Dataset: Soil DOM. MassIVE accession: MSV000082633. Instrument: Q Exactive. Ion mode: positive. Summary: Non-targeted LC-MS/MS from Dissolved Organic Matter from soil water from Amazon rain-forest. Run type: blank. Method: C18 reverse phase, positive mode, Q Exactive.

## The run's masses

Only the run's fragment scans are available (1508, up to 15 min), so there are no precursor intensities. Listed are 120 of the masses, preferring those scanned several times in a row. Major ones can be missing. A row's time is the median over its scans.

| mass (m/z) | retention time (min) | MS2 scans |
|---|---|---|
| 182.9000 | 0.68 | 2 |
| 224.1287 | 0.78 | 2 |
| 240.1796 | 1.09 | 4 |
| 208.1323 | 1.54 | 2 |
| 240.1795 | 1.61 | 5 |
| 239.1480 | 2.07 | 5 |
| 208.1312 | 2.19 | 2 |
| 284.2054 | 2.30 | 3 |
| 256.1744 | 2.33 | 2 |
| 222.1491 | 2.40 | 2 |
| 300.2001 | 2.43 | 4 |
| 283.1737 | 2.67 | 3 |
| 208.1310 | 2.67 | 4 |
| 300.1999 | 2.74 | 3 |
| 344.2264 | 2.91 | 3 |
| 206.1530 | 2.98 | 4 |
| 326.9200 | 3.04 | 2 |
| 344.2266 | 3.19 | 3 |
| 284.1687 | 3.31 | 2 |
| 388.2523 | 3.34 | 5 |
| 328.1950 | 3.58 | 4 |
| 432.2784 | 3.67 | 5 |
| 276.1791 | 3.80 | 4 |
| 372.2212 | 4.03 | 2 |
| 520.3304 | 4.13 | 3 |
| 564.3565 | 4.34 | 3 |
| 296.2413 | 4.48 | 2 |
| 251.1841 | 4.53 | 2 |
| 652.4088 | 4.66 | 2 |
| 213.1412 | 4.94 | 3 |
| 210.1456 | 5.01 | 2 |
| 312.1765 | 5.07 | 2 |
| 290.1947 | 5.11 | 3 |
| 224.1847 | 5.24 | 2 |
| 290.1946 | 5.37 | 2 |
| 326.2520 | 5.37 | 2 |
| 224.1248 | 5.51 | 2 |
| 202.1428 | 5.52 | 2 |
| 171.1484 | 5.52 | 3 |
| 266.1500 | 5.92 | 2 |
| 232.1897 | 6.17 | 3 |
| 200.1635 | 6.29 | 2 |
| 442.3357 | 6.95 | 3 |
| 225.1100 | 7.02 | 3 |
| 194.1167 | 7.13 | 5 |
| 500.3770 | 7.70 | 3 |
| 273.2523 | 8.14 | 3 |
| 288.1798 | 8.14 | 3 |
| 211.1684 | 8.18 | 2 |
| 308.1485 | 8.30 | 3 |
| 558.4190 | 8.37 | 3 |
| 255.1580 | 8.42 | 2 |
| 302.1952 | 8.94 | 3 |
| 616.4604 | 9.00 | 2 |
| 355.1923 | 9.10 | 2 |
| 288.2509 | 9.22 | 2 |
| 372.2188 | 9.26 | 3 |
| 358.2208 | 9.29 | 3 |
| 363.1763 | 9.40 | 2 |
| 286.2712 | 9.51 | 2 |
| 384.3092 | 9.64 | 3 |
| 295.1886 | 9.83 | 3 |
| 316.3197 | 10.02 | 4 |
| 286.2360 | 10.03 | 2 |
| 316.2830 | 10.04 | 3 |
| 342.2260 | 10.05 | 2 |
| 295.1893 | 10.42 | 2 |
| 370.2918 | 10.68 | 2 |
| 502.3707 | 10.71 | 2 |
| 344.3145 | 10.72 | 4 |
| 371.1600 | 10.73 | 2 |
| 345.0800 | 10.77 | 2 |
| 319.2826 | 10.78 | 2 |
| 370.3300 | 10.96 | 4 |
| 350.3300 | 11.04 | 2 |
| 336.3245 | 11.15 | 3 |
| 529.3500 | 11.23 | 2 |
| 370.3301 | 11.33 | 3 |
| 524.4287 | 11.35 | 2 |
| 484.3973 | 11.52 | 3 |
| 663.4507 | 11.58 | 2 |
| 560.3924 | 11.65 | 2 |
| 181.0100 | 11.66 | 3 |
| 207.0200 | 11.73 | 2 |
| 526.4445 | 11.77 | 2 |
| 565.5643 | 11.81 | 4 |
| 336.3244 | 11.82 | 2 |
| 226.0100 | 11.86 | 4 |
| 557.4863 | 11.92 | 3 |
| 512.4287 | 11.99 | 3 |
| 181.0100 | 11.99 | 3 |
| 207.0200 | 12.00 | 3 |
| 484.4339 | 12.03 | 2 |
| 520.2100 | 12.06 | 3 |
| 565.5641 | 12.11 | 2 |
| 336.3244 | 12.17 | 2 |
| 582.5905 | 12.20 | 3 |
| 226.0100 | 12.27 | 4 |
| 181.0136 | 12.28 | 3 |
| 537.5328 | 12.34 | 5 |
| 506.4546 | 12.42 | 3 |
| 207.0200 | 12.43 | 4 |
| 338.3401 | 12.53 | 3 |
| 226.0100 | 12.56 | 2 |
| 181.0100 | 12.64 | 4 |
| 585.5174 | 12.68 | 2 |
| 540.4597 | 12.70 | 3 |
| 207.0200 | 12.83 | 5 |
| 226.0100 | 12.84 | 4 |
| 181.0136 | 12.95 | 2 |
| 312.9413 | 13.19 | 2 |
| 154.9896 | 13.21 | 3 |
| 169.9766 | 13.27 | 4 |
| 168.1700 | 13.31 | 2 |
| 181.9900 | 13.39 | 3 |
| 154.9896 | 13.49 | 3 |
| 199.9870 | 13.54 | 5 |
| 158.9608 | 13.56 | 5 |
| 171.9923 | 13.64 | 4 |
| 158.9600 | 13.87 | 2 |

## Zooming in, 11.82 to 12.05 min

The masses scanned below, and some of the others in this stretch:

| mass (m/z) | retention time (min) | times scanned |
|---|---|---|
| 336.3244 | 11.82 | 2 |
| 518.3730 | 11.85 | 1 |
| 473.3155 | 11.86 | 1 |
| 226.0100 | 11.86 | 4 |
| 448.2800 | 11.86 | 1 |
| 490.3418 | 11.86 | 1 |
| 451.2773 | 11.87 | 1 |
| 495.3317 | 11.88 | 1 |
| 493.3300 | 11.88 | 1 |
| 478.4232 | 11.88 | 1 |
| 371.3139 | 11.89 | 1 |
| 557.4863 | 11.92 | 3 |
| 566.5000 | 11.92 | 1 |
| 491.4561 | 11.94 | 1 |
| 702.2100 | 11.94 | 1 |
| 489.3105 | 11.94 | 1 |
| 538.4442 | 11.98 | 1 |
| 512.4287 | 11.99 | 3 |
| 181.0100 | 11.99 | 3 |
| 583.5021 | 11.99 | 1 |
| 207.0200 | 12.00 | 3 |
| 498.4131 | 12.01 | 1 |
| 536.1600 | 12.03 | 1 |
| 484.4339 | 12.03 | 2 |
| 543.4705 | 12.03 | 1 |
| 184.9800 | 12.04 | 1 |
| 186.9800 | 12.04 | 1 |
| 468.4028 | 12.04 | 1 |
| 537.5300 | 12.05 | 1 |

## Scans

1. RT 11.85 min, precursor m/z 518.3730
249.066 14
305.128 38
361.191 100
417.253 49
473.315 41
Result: Formula candidates: C31H53NO3P+, score 0.18. Neutral losses: C2H7N to 473.315.

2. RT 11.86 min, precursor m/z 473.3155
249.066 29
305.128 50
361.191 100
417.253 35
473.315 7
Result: Ion C29H46O3P+, likely [M+H]+ of C29H45O3P; structure open.
Chance of each structure for C29H45O3P [M+H]+:
  CC(C)(C)c1ccc(OP(C)(=O)Oc2ccc(C(C)(C)C)cc2C(C)(C)C)c(C(C)(C)C)c1 (25%)
  bis(2,4-ditert-butylphenyl) methyl phosphite, COP(Oc1ccc(C(C)(C)C)cc1C(C)(C)C)Oc1ccc(C(C)(C)C)cc1C(C)(C)C (14%)
  Cc1cc(C(C)(C)C)c(OP(O)Oc2ccc(C(C)(C)C)cc2C(C)(C)C)c(C(C)(C)C)c1 (11%)
  something else (50%)
Fragment ions:
  473.315 precursor
  417.253 C25H38O3P+
  361.191 C21H30O3P+
  305.128 C17H22O3P+
  249.066 C13H14O3P+

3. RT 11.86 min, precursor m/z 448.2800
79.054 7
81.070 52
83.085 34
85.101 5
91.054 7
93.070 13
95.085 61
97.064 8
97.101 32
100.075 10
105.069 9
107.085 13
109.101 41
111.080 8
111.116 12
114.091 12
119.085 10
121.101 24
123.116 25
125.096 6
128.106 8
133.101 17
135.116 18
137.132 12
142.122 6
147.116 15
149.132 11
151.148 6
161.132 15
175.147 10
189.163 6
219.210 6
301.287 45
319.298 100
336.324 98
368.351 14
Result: Low-mass fragments fit 161.132 C12H17+, 151.148 C11H19+, 149.132 C11H17+, 147.116 C11H15+, 142.122 C8H16NO+, 137.132 C10H17+, 135.116 C10H15+, 133.101 C10H13+, 128.106 C7H14NO+, 125.096 C8H13O+, 123.116 C9H15+, 121.101 C9H13+, 119.085 C9H11+, 114.091 C6H12NO+, 111.116 C8H15+, 111.080 C7H11O+, 109.101 C8H13+, 107.085 C8H11+, 105.069 C8H9+, 100.075 C5H10NO+, 97.101 C7H13+, 97.064 C6H9O+, 95.085 C7H11+, 93.070 C7H9+, 91.054 C7H7+, 85.101 C6H13+, 83.085 C6H11+, 81.070 C6H9+, 79.054 C6H7+.

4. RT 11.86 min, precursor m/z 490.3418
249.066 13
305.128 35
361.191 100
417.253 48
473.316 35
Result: Comes out with scan 2, and together they fit one molecule, C29H45O3P, as [M+H]+ there and [M+NH4]+ here. So this ion is probably C29H49NO3P+.
Fragment ions:
  473.316 C29H46O3P+
  417.253 C25H38O3P+
  361.191 C21H30O3P+
  305.128 C17H22O3P+
  249.066 C13H14O3P+

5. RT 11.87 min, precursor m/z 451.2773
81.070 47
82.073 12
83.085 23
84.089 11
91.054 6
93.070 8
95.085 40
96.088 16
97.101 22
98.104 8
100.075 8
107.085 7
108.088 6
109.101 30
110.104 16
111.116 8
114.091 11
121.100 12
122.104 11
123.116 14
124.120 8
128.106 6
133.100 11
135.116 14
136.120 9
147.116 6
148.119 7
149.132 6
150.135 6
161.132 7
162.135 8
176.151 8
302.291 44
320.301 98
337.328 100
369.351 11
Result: Low-mass fragments fit 161.132 C12H17+, 149.132 C11H17+, 147.116 C11H15+, 135.116 C10H15+, 133.100 C10H13+, 128.106 C7H14NO+, 123.116 C9H15+, 121.100 C9H13+, 114.091 C6H12NO+, 111.116 C8H15+, 109.101 C8H13+, 107.085 C8H11+, 100.075 C5H10NO+, 97.101 C7H13+, 95.085 C7H11+, 93.070 C7H9+, 91.054 C7H7+, 83.085 C6H11+, 81.070 C6H9+.

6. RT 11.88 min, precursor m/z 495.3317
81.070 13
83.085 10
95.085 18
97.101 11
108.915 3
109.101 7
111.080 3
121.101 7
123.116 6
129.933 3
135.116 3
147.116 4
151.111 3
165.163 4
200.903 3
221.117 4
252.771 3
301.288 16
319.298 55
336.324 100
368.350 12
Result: Low-mass fragments fit 123.116 C9H15+, 121.101 C9H13+, 109.101 C8H13+, 97.101 C7H13+, 95.085 C7H11+, 83.085 C6H11+, 81.070 C6H9+.

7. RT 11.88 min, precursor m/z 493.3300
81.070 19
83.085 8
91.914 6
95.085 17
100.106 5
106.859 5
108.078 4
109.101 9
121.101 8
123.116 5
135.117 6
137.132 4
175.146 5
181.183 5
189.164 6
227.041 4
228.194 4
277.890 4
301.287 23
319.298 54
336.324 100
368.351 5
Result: Low-mass fragments fit 135.117 C10H15+, 121.101 C9H13+, 109.101 C8H13+, 95.085 C7H11+, 83.085 C6H11+, 81.070 C6H9+.

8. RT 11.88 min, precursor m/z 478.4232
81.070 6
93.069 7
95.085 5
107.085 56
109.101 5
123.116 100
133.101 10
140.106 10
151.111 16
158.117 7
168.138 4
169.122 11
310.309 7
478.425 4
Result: The ion is C30H56NO3+.
Fragment ions:
  478.425 precursor
  310.309 C20H40NO+
  169.122 C10H17O2+
  158.117 C8H16NO2+
  151.111 C10H15O+
  140.106 C8H14NO+
  133.101 C10H13+
  123.116 C9H15+
  109.101 C8H13+
  107.085 C8H11+
  95.085 C7H11+
  93.069 C7H9+
  81.070 C6H9+

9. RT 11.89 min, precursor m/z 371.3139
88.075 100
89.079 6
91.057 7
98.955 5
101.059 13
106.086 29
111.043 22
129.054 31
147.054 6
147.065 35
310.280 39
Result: Best ion formula, uncertain: C22H43O4+. Another ion of the same compound would help confirm this. Some main peaks are unassigned, so the spectrum may be mixed.

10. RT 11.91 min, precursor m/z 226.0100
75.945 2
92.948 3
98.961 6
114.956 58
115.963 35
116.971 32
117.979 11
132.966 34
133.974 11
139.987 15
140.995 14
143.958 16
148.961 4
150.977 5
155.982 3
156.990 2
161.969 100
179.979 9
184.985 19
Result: Reads as inorganic or metal-containing ion.

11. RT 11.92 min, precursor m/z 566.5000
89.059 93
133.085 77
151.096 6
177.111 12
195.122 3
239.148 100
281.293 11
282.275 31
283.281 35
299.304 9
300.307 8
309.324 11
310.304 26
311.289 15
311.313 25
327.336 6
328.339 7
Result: Low-mass fragments fit 151.096 C6H15O4+, 133.085 C6H13O3+, 89.059 C4H9O2+. Often a marker: 133.085 (polyethylene glycol unit), 89.059 (polyethylene glycol unit); isomers are possible.

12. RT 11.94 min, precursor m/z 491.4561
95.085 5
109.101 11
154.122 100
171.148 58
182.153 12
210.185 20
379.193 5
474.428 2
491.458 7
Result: The ion is C31H59N2O2+.
Fragment ions:
  491.458 precursor
  210.185 C13H24NO+
  182.153 C11H20NO+
  171.148 C9H19N2O+
  154.122 C9H16NO+
  109.101 C8H13+
  95.085 C7H11+

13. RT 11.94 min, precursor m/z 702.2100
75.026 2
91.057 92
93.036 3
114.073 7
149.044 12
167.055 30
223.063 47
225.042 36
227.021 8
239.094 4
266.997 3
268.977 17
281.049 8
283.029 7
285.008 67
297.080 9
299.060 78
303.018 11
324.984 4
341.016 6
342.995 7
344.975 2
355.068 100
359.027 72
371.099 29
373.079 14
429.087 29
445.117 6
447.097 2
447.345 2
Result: Reads as siloxane background ion.

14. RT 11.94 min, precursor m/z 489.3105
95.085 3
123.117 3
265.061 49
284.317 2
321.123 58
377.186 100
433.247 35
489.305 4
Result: Ion C29H46O4P+, likely [M+H]+ of C29H45O4P; structure open. Likely class: Organic phosphoric acids and derivatives.
Fragment ions:
  489.305 precursor
  433.247 C25H38O4P+
  377.186 C21H30O4P+
  321.123 C17H22O4P+
  265.061 C13H14O4P+

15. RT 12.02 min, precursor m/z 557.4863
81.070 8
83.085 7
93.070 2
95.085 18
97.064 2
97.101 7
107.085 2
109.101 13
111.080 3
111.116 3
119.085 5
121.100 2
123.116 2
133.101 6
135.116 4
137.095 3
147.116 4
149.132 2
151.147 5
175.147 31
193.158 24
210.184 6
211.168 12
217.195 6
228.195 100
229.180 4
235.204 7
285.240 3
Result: Formula candidates: C32H65N2O5+, score 0.66. If C32H65N2O5+: peaks explained: 235.204 C16H27O+, 229.180 C13H25O3+, 228.195 C13H26NO2+, 217.195 C16H25+, 211.168 C13H23O2+, 210.184 C13H24NO+, 193.158 C13H21O+, 175.147 C13H19+, 151.147 C11H19+, 147.116 C11H15+, 133.101 C10H13+, 119.085 C9H11+, 109.101 C8H13+, 97.101 C7H13+, 95.085 C7H11+, 83.085 C6H11+, 81.070 C6H9+.

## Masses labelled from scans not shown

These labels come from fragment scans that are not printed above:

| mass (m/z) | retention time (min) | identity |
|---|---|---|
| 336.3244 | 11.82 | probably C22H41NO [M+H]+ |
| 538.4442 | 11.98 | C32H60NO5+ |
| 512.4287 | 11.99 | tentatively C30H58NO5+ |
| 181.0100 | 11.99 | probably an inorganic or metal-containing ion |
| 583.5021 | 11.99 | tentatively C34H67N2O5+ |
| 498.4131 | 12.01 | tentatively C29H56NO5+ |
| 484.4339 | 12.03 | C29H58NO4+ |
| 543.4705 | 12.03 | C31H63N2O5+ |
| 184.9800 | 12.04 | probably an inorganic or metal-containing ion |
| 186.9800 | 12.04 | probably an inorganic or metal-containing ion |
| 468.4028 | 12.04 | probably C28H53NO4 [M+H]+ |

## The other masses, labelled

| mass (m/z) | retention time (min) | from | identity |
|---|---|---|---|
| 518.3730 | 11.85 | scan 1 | unlabelled |
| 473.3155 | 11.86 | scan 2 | probably C29H45O3P [M+H]+ |
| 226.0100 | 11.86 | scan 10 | probably an inorganic or metal-containing ion |
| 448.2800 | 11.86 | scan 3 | unlabelled |
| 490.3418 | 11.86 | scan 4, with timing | probably [M+NH4]+ of the molecule that gives 473.3155 (C29H45O3P) |
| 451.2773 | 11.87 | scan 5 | unlabelled |
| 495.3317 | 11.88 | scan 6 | unlabelled |
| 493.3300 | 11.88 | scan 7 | unlabelled |
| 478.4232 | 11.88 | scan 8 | C30H56NO3+ |
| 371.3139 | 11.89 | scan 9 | tentatively C22H43O4+ (the spectrum may be mixed) |
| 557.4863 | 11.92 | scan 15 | unlabelled |
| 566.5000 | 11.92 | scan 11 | unlabelled |
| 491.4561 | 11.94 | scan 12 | C31H59N2O2+ |
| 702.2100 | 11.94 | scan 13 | probably a siloxane background ion |
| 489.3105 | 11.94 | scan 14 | probably C29H45O4P [M+H]+ |
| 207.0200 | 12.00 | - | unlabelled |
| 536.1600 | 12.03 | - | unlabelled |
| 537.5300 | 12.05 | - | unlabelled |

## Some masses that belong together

- At 11.86 min, 2 masses probably come from one molecule, C29H45O3P: 473.3155 [M+H]+ and 490.3418 [M+NH4]+.